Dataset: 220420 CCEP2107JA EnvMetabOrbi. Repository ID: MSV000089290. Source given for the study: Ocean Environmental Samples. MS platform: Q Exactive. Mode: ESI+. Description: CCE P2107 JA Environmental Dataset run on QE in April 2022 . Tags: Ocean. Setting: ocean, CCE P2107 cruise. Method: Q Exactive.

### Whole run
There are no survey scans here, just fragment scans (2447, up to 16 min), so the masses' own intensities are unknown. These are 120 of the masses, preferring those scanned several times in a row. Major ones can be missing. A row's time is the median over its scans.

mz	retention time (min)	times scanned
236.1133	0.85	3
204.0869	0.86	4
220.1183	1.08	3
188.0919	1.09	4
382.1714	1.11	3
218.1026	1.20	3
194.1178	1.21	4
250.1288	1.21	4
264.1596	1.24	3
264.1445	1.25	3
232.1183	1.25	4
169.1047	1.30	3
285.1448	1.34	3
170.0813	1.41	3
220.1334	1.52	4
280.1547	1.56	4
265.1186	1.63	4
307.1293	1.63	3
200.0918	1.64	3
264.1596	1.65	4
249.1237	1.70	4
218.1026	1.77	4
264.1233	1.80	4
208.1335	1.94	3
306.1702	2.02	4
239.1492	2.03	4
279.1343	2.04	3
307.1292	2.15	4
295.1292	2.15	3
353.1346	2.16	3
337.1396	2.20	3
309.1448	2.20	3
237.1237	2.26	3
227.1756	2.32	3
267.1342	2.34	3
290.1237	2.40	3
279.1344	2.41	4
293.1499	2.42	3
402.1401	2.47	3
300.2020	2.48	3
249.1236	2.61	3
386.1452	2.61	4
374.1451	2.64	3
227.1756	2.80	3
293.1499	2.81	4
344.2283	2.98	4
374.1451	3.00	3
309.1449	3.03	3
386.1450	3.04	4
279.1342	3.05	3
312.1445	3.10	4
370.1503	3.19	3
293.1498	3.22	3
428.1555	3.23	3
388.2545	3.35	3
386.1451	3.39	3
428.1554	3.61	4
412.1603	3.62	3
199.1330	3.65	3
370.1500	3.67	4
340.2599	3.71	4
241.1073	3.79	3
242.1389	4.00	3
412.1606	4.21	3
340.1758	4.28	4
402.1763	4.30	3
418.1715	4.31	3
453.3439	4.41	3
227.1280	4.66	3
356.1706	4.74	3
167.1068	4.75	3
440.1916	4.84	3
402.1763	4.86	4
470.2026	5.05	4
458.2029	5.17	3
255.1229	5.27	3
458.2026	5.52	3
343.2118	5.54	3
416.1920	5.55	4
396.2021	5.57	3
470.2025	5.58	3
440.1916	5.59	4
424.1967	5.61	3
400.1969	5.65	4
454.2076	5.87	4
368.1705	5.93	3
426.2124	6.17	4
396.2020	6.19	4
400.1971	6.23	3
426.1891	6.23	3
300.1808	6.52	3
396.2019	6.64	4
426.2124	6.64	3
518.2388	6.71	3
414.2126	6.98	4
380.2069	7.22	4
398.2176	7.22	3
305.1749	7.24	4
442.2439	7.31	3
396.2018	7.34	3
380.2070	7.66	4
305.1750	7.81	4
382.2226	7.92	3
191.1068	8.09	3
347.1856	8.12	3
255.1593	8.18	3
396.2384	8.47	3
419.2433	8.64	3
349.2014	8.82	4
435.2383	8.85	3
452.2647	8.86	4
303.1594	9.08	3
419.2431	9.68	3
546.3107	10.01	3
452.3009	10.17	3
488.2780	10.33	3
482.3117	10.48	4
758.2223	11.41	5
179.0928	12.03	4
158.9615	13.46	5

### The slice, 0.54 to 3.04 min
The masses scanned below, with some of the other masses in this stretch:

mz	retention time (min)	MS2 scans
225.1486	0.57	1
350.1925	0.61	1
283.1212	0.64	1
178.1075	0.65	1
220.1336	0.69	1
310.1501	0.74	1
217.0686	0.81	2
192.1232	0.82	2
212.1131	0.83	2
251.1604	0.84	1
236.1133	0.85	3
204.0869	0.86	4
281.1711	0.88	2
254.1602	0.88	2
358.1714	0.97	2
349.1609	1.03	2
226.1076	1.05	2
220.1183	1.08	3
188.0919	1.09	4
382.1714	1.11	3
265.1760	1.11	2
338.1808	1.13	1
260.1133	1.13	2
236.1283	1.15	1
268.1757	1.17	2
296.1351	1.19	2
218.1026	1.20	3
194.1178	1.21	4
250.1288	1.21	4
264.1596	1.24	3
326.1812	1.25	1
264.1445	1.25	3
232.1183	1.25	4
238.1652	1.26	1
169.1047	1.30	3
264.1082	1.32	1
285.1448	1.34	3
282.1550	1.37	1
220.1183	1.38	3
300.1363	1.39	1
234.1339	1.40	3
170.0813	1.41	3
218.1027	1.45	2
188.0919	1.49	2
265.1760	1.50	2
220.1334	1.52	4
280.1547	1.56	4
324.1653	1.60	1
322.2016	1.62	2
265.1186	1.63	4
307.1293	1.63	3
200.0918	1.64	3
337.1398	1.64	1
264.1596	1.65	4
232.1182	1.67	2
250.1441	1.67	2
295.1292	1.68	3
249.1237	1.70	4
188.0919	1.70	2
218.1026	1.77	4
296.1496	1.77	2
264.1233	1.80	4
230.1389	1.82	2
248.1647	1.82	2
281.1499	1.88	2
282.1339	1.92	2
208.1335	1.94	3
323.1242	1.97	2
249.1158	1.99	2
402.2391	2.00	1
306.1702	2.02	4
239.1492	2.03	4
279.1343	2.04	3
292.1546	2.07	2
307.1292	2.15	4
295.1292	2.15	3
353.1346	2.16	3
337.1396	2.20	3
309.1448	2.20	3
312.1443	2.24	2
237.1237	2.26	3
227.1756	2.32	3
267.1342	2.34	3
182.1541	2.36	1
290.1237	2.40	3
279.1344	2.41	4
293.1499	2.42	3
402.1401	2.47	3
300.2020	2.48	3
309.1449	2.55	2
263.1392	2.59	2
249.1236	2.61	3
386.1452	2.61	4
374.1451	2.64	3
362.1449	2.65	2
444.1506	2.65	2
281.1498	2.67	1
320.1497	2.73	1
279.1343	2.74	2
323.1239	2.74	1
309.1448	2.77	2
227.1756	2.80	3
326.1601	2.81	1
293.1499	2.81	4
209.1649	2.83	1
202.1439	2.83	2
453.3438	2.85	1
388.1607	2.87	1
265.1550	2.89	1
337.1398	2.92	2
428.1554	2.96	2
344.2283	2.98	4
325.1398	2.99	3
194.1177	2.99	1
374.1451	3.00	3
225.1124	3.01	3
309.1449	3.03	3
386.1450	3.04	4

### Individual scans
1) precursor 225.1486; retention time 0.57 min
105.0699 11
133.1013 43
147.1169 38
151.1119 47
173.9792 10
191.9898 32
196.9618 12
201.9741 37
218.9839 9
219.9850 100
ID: C13H21O3+; most likely C13H20O3 as [M+H]+. No structure assigned. Much of the strong signal is not assigned to this ion.

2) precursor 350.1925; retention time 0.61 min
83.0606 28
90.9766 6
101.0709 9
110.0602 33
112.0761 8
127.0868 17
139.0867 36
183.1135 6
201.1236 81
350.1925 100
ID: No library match. Tentative formulas, best first: C14H28N3O7+, score 0.58. If C14H28N3O7+: assigned ions: 201.1236 C9H17N2O3+, 183.1135 C9H15N2O2+, 139.0867 C7H11N2O+, 127.0868 C6H11N2O+, 112.0761 C6H10NO+, 110.0602 C6H8NO+, 101.0709 C4H9N2O+, 83.0606 C4H7N2+.

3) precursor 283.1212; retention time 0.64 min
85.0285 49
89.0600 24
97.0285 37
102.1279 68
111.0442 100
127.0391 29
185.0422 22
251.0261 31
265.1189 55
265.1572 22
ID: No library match. No confident formula. Fragments with one fitting formula: 111.0442 C6H7O2+, 102.1279 C6H16N+, 97.0285 C5H5O2+, 89.0600 C4H9O2+, 85.0285 C4H5O2+.

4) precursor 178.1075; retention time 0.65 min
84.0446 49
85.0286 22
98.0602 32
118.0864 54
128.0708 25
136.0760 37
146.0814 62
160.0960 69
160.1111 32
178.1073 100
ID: C7H16NO4+; most likely C7H15NO4 as [M+H]+. No structure assigned. Confidence 0.90. Class: Organooxygen compounds.
Peaks: 178.1073 C7H16NO4+ precursor; 146.0814 C6H12NO3+ (CH4O lost); 128.0708 C6H10NO2+; 118.0864 C5H12NO2+ (C2H4O2 lost); 98.0602 C5H8NO+; 85.0286 C4H5O2+; 84.0446 C4H6NO+

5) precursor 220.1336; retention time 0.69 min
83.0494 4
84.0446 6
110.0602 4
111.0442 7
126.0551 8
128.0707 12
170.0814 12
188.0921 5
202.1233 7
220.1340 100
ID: C13H18NO2+; most likely C13H17NO2 as [M+H]+. No structure assigned. Confidence 0.79.
Peaks: 220.1340 C13H18NO2+ precursor; 202.1233 C13H16NO+ (H2O lost); 128.0707 C6H10NO2+ (C7H8 lost); 126.0551 C6H8NO2+ (C7H10 lost); 111.0442 C6H7O2+ (C7H11N lost); 110.0602 C6H8NO+ (C7H10O lost); 84.0446 C4H6NO+ (C9H12O lost); 83.0494 C5H7O+ (C8H11NO lost)

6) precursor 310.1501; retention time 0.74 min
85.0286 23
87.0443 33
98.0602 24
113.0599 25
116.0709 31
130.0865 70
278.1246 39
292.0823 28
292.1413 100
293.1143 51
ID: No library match. No confident formula. Losses from the precursor: CH4O to 278.1246, C6H12O6 to 130.0865. Fragments with one fitting formula: 130.0865 C6H12NO2+, 116.0709 C5H10NO2+, 113.0599 C6H9O2+, 98.0602 C5H8NO+, 87.0443 C4H7O2+, 85.0286 C4H5O2+.

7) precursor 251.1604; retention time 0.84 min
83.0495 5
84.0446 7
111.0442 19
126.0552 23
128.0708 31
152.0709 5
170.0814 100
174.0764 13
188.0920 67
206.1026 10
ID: C10H23N2O5+; most likely C10H19NO5 as [M+NH4]+. No structure assigned. Confidence 0.80. Class: Organooxygen compounds.
Peaks: 206.1026 C8H16NO5+ (C2H7N lost); 188.0920 C8H14NO4+; 174.0764 C7H12NO4+; 170.0814 C8H12NO3+; 152.0709 C8H10NO2+; 128.0708 C6H10NO2+; 126.0552 C6H8NO2+; 111.0442 C6H7O2+; 84.0446 C4H6NO+; 83.0495 C5H7O+

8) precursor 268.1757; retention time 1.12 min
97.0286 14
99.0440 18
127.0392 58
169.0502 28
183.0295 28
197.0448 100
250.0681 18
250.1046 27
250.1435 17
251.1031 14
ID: Best ion formula, uncertain: C11H26NO6+. This spectrum alone may not be enough to confirm it.

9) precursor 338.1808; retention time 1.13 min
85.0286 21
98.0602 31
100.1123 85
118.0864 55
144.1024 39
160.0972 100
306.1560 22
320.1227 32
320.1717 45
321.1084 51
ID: The ion is C14H28NO8+. Confidence 0.98. Class: Organooxygen compounds. This scan alone may not settle the call.
Peaks: 320.1717 C14H26NO7+ (H2O lost); 306.1560 C13H24NO7+ (CH4O lost); 160.0972 C7H14NO3+ (C7H14O5 lost); 144.1024 C7H14NO2+ (C7H14O6 lost); 118.0864 C5H12NO2+; 100.1123 C6H14N+; 98.0602 C5H8NO+; 85.0286 C4H5O2+

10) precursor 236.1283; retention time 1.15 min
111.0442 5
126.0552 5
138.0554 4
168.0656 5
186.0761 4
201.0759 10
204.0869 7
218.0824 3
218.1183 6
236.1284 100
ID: The ion is C13H18NO3+. Confidence 0.99.
Peaks: 236.1284 C13H18NO3+ precursor; 218.1183 C13H16NO2+ (H2O lost); 168.0656 C8H10NO3+ (C5H8 lost); 138.0554 C7H8NO2+ (C6H10O lost); 126.0552 C6H8NO2+ (C7H10O lost); 111.0442 C6H7O2+ (C7H11NO lost)

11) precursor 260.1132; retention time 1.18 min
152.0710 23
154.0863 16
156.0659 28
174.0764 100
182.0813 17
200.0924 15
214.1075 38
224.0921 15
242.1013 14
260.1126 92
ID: C11H18NO6+; most likely C11H17NO6 as [M+H]+. No structure assigned. Confidence 0.71. Class: Carboxylic acids and derivatives. This scan alone may not settle the call.
Peaks: 260.1126 C11H18NO6+ precursor; 224.0921 C11H14NO4+ (2 H2O lost); 214.1075 C10H16NO4+ (CH2O2 lost); 200.0924 C9H14NO4+ (C2H4O2 lost); 182.0813 C9H12NO3+ (C2H6O3 lost); 174.0764 C7H12NO4+ (C4H6O2 lost); 156.0659 C7H10NO3+ (C4H8O3 lost); 154.0863 C8H12NO2+ (C3H6O4 lost); 152.0710 C8H10NO2+ (C3H8O4 lost)

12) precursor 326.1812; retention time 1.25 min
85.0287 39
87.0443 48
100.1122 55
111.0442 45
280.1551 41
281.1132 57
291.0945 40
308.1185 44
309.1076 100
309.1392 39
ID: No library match. No confident formula. Fragments with one fitting formula: 111.0442 C6H7O2+, 100.1122 C6H14N+, 87.0443 C4H7O2+, 85.0287 C4H5O2+.

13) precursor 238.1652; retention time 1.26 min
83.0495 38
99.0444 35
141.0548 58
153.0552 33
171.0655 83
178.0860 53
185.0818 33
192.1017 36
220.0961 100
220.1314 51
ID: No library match. No confident formula.

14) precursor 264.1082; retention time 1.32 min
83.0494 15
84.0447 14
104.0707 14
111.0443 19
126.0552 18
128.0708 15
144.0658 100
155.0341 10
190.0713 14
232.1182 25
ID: C10H18NO7+; most likely C10H17NO7 as [M+H]+. No structure assigned. Confidence 0.85.
Peaks: 190.0713 C7H12NO5+ (C3H6O2 lost); 155.0341 C7H7O4+; 144.0658 C6H10NO3+ (C4H8O4 lost); 128.0708 C6H10NO2+ (C4H8O5 lost); 126.0552 C6H8NO2+ (C4H10O5 lost); 111.0443 C6H7O2+ (C4H11NO5 lost); 104.0707 C4H10NO2+ (C6H8O5 lost); 84.0447 C4H6NO+ (C6H12O6 lost); 83.0494 C5H7O+ (C5H11NO6 lost)

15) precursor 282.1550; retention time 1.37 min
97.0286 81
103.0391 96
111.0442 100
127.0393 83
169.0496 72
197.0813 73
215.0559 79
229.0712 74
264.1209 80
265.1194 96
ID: Best ion formula, uncertain: C11H24NO7+. This scan alone may not settle the call. Confidence 0.75.
Peaks: 197.0813 C10H13O4+; 169.0496 C8H9O4+; 127.0393 C6H7O3+; 111.0442 C6H7O2+; 103.0391 C4H7O3+ (C7H17NO4 lost); 97.0286 C5H5O2+

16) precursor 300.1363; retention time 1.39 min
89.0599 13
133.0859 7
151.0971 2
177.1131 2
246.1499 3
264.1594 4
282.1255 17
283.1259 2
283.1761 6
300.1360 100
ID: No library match. Tentative formulas, best first: C14H23NO4P+, score 0.73; C15H23ClNO3+, score 0.23. If right, neutral C14H22NO4P, [M+H]+. Losses from the precursor: H2O to 282.1255. Fragments with one fitting formula: 89.0599 C4H9O2+.

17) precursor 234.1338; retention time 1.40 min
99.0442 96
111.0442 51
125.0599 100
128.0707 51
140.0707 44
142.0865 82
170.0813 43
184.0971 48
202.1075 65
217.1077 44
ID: [M+H]+ of C10H19NO5; a weak lead is N-(4-hydroxy-2,5-dimethoxy-6-methyloxan-3-yl)acetamide, COC1OC(C)C(OC)C(O)C1NC(C)=O or something close to it. Confidence 0.50. Class: Organooxygen compounds.
Peaks: 217.1077 C10H17O5+ (NH3 lost); 202.1075 C9H16NO4+ (CH4O lost); 184.0971 C9H14NO3+; 170.0813 C8H12NO3+; 142.0865 C7H12NO2+ (C3H8O3 lost); 140.0707 C7H10NO2+; 128.0707 C6H10NO2+ (C4H10O3 lost); 125.0599 C7H9O2+; 111.0442 C6H7O2+; 99.0442 C5H7O2+ (C5H13NO3 lost)

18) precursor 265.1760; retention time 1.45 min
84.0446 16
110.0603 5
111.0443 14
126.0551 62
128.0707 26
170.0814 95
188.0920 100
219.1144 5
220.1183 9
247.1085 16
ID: C11H25N2O5+; most likely C11H21NO5 as [M+NH4]+. No structure assigned. Confidence 0.83.
Peaks: 220.1183 C9H18NO5+ (C2H7N lost); 188.0920 C8H14NO4+; 170.0814 C8H12NO3+; 128.0707 C6H10NO2+; 126.0551 C6H8NO2+; 111.0443 C6H7O2+; 110.0603 C6H8NO+; 84.0446 C4H6NO+

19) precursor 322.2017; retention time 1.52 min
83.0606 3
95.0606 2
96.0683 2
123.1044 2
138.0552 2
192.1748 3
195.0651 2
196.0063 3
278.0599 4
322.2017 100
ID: Best ion formula, uncertain: C18H28NO4+. This scan alone may not settle the call.

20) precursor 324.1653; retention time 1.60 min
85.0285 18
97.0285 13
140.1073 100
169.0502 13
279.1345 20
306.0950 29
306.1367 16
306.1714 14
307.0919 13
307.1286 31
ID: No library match. No confident formula. Fragments with one fitting formula: 140.1073 C8H14NO+, 97.0285 C5H5O2+, 85.0285 C4H5O2+.

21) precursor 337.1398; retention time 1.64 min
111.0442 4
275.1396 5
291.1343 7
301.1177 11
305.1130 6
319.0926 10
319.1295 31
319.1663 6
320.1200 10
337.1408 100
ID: C16H21N2O6+; most likely C16H20N2O6 as [M+H]+. No structure assigned. Confidence 0.73.
Peaks: 337.1408 C16H21N2O6+ precursor; 319.1295 C16H19N2O5+ (H2O lost); 305.1130 C15H17N2O5+ (CH4O lost); 301.1177 C16H17N2O4+ (2 H2O lost); 291.1343 C15H19N2O4+ (CH2O2 lost); 275.1396 C15H19N2O3+ (CH2O3 lost); 111.0442 C6H7O2+

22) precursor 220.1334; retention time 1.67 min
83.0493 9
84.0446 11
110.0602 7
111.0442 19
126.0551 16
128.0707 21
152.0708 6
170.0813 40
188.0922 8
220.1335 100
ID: C13H18NO2+; most likely C13H17NO2 as [M+H]+. No structure assigned. Confidence 0.79.
Peaks: 220.1335 C13H18NO2+ precursor; 152.0708 C8H10NO2+ (C5H8 lost); 128.0707 C6H10NO2+ (C7H8 lost); 126.0551 C6H8NO2+ (C7H10 lost); 111.0442 C6H7O2+ (C7H11N lost); 110.0602 C6H8NO+ (C7H10O lost); 84.0446 C4H6NO+ (C9H12O lost); 83.0493 C5H7O+ (C8H11NO lost)

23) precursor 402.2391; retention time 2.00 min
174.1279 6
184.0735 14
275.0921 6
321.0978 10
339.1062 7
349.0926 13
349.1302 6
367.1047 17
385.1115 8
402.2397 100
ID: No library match. No confident formula. Fragments with one fitting formula: 174.1279 C12H16N+.

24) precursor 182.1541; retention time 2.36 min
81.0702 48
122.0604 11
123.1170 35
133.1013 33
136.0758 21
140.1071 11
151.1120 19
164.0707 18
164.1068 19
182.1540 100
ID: C11H20NO+; most likely C11H19NO as [M+H]+. No structure assigned. Confidence 0.85.
Peaks: 182.1540 C11H20NO+ precursor; 151.1120 C10H15O+ (CH5N lost); 140.1071 C8H14NO+ (C3H6 lost); 123.1170 C9H15+ (C2H5NO lost); 81.0702 C6H9+ (C5H11NO lost)

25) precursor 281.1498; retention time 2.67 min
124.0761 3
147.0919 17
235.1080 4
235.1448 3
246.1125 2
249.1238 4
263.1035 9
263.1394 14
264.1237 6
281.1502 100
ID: The ion is C14H21N2O4+. Confidence 0.91.
Peaks: 281.1502 C14H21N2O4+ precursor; 264.1237 C14H18NO4+ (NH3 lost); 263.1394 C14H19N2O3+ (H2O lost); 249.1238 C13H17N2O3+ (CH4O lost); 246.1125 C14H16NO3+ (H2O + NH3 lost); 235.1448 C13H19N2O2+ (CH2O2 lost); 235.1080 C12H15N2O3+ (C2H6O lost); 147.0919 C9H11N2+ (C5H10O4 lost); 124.0761 C7H10NO+ (C7H11NO3 lost)

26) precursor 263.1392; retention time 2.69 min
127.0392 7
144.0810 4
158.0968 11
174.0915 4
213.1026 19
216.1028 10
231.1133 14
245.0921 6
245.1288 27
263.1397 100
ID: The ion is C14H19N2O3+. Confidence 1.00.
Peaks: 263.1397 C14H19N2O3+ precursor; 245.1288 C14H17N2O2+ (H2O lost); 231.1133 C13H15N2O2+ (CH4O lost); 216.1028 C13H14NO2+ (CH5NO lost); 213.1026 C13H13N2O+; 174.0915 C11H12NO+ (C3H7NO2 lost); 158.0968 C11H12N+ (C3H7NO3 lost); 144.0810 C10H10N+ (C4H9NO3 lost); 127.0392 C6H7O3+ (C8H12N2 lost)

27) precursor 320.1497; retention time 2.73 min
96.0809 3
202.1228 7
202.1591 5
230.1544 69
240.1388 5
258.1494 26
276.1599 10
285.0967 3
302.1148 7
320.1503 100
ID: C17H22NO5+; most likely C17H21NO5 as [M+H]+. No structure assigned. Confidence 0.88.
Peaks: 320.1503 C17H22NO5+ precursor; 302.1148 C17H18O5+•; 276.1599 C16H22NO3+ (CO2 lost); 258.1494 C16H20NO2+ (CH2O3 lost); 240.1388 C16H18NO+ (CH4O4 lost); 230.1544 C15H20NO+ (C2H2O4 lost); 202.1591 C14H20N+ (C3H2O5 lost); 202.1228 C13H16NO+ (C4H6O4 lost); 96.0809 C6H10N+

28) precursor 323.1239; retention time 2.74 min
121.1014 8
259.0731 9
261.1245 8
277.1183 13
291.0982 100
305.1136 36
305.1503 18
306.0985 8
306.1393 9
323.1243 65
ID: Best ion formula, uncertain: C15H19N2O6+. Confidence 0.53.
Peaks: 323.1243 C15H19N2O6+ precursor; 306.0985 C15H16NO6+ (NH3 lost); 305.1136 C15H17N2O5+ (H2O lost); 291.0982 C14H15N2O5+ (CH4O lost); 277.1183 C14H17N2O4+ (CH2O2 lost); 261.1245 C14H17N2O3+ (CH2O3 lost)

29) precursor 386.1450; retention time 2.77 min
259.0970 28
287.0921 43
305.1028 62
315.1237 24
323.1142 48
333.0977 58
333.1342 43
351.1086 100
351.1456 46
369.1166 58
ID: C17H24NO9+; most likely C17H20O9 as [M+NH4]+. No structure assigned. Confidence 0.95.
Peaks: 351.1086 C17H19O8+ (H2O + NH3 lost); 333.0977 C17H17O7+ (2 H2O + NH3 lost); 305.1028 C16H17O6+; 287.0921 C16H15O5+; 259.0970 C15H15O4+

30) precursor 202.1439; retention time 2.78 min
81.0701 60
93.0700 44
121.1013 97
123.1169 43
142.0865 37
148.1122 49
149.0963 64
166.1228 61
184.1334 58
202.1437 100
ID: C10H20NO3+; most likely C10H19NO3 as [M+H]+. No structure assigned. Confidence 0.91.
Peaks: 202.1437 C10H20NO3+ precursor; 184.1334 C10H18NO2+ (H2O lost); 166.1228 C10H16NO+ (2 H2O lost); 148.1122 C10H14N+ (3 H2O lost); 142.0865 C7H12NO2+ (C3H8O lost); 123.1169 C9H15+ (CH5NO3 lost); 93.0700 C7H9+; 81.0701 C6H9+ (C4H11NO3 lost)

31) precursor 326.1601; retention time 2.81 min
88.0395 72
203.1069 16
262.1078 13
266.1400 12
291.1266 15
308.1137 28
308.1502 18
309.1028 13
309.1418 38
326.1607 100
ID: The ion is C16H24NO6+. Confidence 0.91.
Peaks: 326.1607 C16H24NO6+ precursor; 308.1502 C16H22NO5+ (H2O lost); 266.1400 C14H20NO4+ (C2H4O2 lost); 262.1078 C14H16NO4+; 203.1069 C13H15O2+ (C3H9NO4 lost); 88.0395 C3H6NO2+

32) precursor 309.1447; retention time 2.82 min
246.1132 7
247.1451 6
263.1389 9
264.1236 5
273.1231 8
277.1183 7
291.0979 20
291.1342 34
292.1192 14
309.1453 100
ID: The ion is C15H21N2O5+. Confidence 1.00.
Peaks: 309.1453 C15H21N2O5+ precursor; 292.1192 C15H18NO5+ (NH3 lost); 291.1342 C15H19N2O4+ (H2O lost); 277.1183 C14H17N2O4+ (CH4O lost); 273.1231 C15H17N2O3+ (2 H2O lost); 264.1236 C14H18NO4+ (CH3NO lost); 263.1389 C14H19N2O3+ (CH2O2 lost); 247.1451 C14H19N2O2+ (CH2O3 lost); 246.1132 C14H16NO3+ (CH5NO2 lost)

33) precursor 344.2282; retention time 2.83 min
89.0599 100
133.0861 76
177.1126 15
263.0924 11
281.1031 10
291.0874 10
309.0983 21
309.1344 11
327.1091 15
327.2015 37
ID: heptaethylene glycol, OCCOCCOCCOCCOCCOCCOCCO or a close isomer (C14H30O8, [M+NH4]+). Confidence 0.90.
Possible structures for C14H30O8 [M+NH4]+ (probability): heptaethylene glycol, OCCOCCOCCOCCOCCOCCOCCO: 0.15; not listed: 0.85
Peaks: 327.2015 C14H31O8+ (NH3 lost); 177.1126 C8H17O4+; 89.0599 C4H9O2+

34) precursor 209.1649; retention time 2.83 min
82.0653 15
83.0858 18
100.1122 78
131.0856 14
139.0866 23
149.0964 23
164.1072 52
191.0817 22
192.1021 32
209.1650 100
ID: The ion is C12H21N2O+. Confidence 0.96.
Peaks: 209.1650 C12H21N2O+ precursor; 164.1072 C10H14NO+ (C2H7N lost); 139.0866 C7H11N2O+ (C5H10 lost); 100.1122 C6H14N+ (C6H7NO lost); 83.0858 C6H11+ (C6H10N2O lost); 82.0653 C5H8N+ (C7H13NO lost)

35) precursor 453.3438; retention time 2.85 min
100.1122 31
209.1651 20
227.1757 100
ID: The ion is C24H45N4O4+. Confidence 0.91.
Peaks: 227.1757 C12H23N2O2+; 209.1651 C12H21N2O+; 100.1122 C6H14N+

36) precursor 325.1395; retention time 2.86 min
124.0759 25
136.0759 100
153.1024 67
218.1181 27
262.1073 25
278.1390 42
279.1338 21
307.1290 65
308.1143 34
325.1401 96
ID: The ion is C15H21N2O6+. Confidence 0.99.
Peaks: 325.1401 C15H21N2O6+ precursor; 307.1290 C15H19N2O5+ (H2O lost); 279.1338 C14H19N2O4+ (CH2O2 lost); 262.1073 C14H16NO4+ (CH5NO2 lost); 218.1181 C13H16NO2+ (C2H5NO4 lost); 153.1024 C8H13N2O+ (C7H8O5 lost); 136.0759 C8H10NO+ (C7H11NO5 lost); 124.0759 C7H10NO+

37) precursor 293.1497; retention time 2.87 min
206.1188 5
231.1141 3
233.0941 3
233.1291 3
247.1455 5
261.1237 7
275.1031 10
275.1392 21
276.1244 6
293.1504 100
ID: The ion is C15H21N2O4+. Confidence 1.00.
Peaks: 293.1504 C15H21N2O4+ precursor; 275.1392 C15H19N2O3+ (H2O lost); 261.1237 C14H17N2O3+ (CH4O lost); 233.1291 C13H17N2O2+ (C2H4O2 lost); 231.1141 C13H15N2O2+ (C2H6O2 lost); 206.1188 C12H16NO2+ (C3H5NO2 lost)

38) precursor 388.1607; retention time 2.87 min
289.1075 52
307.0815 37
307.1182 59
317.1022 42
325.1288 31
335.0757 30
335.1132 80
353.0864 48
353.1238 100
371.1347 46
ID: C17H26NO9+; most likely C17H22O9 as [M+NH4]+. No structure assigned. Confidence 0.99.
Peaks: 371.1347 C17H23O9+ (NH3 lost); 353.1238 C17H21O8+ (H2O + NH3 lost); 335.1132 C17H19O7+ (2 H2O + NH3 lost); 325.1288 C16H21O7+ (CH5NO2 lost); 317.1022 C17H17O6+; 307.1182 C16H19O6+; 307.0815 C15H15O7+; 289.1075 C16H17O5+

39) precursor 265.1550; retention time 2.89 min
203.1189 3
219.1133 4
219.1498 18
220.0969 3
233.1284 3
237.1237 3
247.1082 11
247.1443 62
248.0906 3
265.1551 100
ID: The ion is C14H21N2O3+. Confidence 1.00.
Peaks: 265.1551 C14H21N2O3+ precursor; 247.1443 C14H19N2O2+ (H2O lost); 237.1237 C12H17N2O3+ (C2H4 lost); 233.1284 C13H17N2O2+ (CH4O lost); 220.0969 C12H14NO3+ (C2H7N lost); 219.1498 C13H19N2O+ (CH2O2 lost); 219.1133 C12H15N2O2+ (C2H6O lost); 203.1189 C12H15N2O+ (C2H6O2 lost)

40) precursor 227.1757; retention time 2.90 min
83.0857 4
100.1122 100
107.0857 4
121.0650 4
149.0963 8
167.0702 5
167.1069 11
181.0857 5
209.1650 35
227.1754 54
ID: The ion is C12H23N2O2+. Confidence 1.00.
Peaks: 227.1754 C12H23N2O2+ precursor; 209.1650 C12H21N2O+ (H2O lost); 167.1069 C10H15O2+ (C2H8N2 lost); 100.1122 C6H14N+ (C6H9NO2 lost)

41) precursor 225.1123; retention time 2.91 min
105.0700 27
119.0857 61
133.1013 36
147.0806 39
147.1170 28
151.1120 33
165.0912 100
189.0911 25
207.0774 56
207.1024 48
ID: The ion is C12H17O4+. Confidence 1.00.
Peaks: 207.1024 C12H15O3+ (H2O lost); 189.0911 C12H13O2+ (2 H2O lost); 165.0912 C10H13O2+ (C2H4O2 lost); 151.1120 C10H15O+ (C2H2O3 lost); 147.1170 C11H15+ (CH2O4 lost); 147.0806 C10H11O+ (C2H6O3 lost); 119.0857 C9H11+ (C3H6O4 lost); 105.0700 C8H9+ (C4H8O4 lost)

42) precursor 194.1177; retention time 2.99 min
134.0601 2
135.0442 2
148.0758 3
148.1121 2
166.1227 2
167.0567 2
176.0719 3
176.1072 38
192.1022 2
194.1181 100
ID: C11H16NO2+; most likely C11H15NO2 as [M+H]+. No structure assigned. Confidence 0.89.
Peaks: 194.1181 C11H16NO2+ precursor; 176.1072 C11H14NO+ (H2O lost); 166.1227 C10H16NO+ (CO lost); 148.1121 C10H14N+ (CH2O2 lost); 148.0758 C9H10NO+ (C2H6O lost); 135.0442 C8H7O2+ (C3H9N lost); 134.0601 C8H8NO+ (C3H8O lost)

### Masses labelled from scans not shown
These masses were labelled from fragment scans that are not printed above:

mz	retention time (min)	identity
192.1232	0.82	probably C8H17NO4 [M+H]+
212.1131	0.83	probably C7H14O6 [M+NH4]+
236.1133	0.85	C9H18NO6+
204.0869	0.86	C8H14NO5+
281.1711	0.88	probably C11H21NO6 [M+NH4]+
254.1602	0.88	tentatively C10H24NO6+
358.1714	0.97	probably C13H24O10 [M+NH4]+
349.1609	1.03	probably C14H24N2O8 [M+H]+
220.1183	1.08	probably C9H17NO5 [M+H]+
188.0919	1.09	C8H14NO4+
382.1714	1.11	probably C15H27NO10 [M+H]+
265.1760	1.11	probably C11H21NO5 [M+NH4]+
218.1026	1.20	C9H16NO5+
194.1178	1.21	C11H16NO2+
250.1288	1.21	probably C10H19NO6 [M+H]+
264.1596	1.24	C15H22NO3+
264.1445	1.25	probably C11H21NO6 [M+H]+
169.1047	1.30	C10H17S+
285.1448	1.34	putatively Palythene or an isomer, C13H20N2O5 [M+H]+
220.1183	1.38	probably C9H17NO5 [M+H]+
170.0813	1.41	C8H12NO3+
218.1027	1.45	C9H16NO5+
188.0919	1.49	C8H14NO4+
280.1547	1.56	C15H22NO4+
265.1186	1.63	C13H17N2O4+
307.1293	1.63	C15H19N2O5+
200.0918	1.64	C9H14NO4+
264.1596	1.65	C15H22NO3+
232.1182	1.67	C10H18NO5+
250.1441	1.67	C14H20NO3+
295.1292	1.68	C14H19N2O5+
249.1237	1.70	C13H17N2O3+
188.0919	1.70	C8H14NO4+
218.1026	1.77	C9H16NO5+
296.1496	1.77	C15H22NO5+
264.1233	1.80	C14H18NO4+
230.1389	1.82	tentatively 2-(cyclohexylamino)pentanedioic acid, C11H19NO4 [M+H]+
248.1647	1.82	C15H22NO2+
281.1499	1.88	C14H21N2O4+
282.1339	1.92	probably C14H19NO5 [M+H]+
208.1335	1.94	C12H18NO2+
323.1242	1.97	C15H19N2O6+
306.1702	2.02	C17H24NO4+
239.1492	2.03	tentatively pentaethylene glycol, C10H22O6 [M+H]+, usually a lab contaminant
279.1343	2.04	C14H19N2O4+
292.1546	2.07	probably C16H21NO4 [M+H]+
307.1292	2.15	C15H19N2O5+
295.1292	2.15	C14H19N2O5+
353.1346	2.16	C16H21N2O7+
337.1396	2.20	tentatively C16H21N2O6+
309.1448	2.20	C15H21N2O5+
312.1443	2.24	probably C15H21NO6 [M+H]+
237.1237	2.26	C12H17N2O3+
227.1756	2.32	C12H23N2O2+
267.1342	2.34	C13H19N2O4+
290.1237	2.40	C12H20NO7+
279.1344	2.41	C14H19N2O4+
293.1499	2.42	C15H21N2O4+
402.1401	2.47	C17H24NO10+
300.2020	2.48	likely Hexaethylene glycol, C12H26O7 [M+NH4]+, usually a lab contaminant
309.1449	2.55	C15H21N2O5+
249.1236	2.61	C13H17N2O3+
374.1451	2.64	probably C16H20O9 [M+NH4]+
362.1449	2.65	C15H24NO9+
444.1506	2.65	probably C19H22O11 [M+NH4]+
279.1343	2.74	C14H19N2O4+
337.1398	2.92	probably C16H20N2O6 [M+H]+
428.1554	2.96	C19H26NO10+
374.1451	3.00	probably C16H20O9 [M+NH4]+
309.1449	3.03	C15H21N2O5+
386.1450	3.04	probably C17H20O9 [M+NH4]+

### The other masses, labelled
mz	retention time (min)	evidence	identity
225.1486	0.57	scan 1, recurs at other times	probably C13H20O3 [M+H]+ (the spectrum may be mixed) (perhaps background, or a peak's tail)
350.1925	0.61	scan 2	not assigned
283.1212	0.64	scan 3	not assigned
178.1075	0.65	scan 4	probably C7H15NO4 [M+H]+
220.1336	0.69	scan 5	probably C13H17NO2 [M+H]+
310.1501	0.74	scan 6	not assigned
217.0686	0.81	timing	probably [M+Na]+ of the molecule that gives 212.1131 (C7H14O6)
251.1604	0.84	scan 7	probably C10H19NO5 [M+NH4]+
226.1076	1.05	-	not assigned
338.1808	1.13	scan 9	probably C14H28NO8+
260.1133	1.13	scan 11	probably C11H17NO6 [M+H]+
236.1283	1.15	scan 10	C13H18NO3+
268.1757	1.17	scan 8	tentatively C11H26NO6+
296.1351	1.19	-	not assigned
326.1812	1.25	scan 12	not assigned
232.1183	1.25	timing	probably [M+H-H2O]+ of the molecule that gives 250.1288 (C10H19NO6)
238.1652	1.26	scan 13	not assigned
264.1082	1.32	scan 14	probably C10H17NO7 [M+H]+
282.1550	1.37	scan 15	tentatively C11H24NO7+
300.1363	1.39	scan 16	not assigned
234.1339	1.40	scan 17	tentatively N-(4-hydroxy-2,5-dimethoxy-6-methyloxan-3-yl)acetamide or an isomer, C10H19NO5 [M+H]+
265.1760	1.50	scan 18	probably C11H21NO5 [M+NH4]+
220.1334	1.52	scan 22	probably C13H17NO2 [M+H]+
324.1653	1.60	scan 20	not assigned
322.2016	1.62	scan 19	tentatively C18H28NO4+
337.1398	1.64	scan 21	probably C16H20N2O6 [M+H]+
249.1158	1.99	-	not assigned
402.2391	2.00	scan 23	not assigned
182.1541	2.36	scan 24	probably C11H19NO [M+H]+
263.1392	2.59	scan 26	C14H19N2O3+
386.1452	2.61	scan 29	probably C17H20O9 [M+NH4]+
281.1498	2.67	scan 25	C14H21N2O4+
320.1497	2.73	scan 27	probably C17H21NO5 [M+H]+
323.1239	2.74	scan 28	tentatively C15H19N2O6+
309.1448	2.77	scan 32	C15H21N2O5+
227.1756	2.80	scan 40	C12H23N2O2+
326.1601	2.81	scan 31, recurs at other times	C16H24NO6+ (perhaps background, or a peak's tail)
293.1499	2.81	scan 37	C15H21N2O4+
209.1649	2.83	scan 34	C12H21N2O+
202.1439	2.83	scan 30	probably C10H19NO3 [M+H]+
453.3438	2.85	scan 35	C24H45N4O4+
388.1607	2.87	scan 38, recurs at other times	probably C17H22O9 [M+NH4]+ (perhaps background, or a peak's tail)
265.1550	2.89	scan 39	C14H21N2O3+
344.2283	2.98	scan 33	heptaethylene glycol or an isomer, C14H30O8 [M+NH4]+, usually a lab contaminant
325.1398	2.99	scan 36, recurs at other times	C15H21N2O6+ (perhaps background, or a peak's tail)
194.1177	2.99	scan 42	probably C11H15NO2 [M+H]+
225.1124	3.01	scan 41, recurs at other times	C12H17O4+ (perhaps background, or a peak's tail)

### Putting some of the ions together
- At 0.83 min, 2 masses probably come from one molecule, C7H14O6: 212.1131 [M+NH4]+ and 217.0686 [M+Na]+.
- At 1.21 min, 2 masses probably come from one molecule, C10H19NO6: 250.1288 [M+H]+ and 232.1183 [M+H-H2O]+.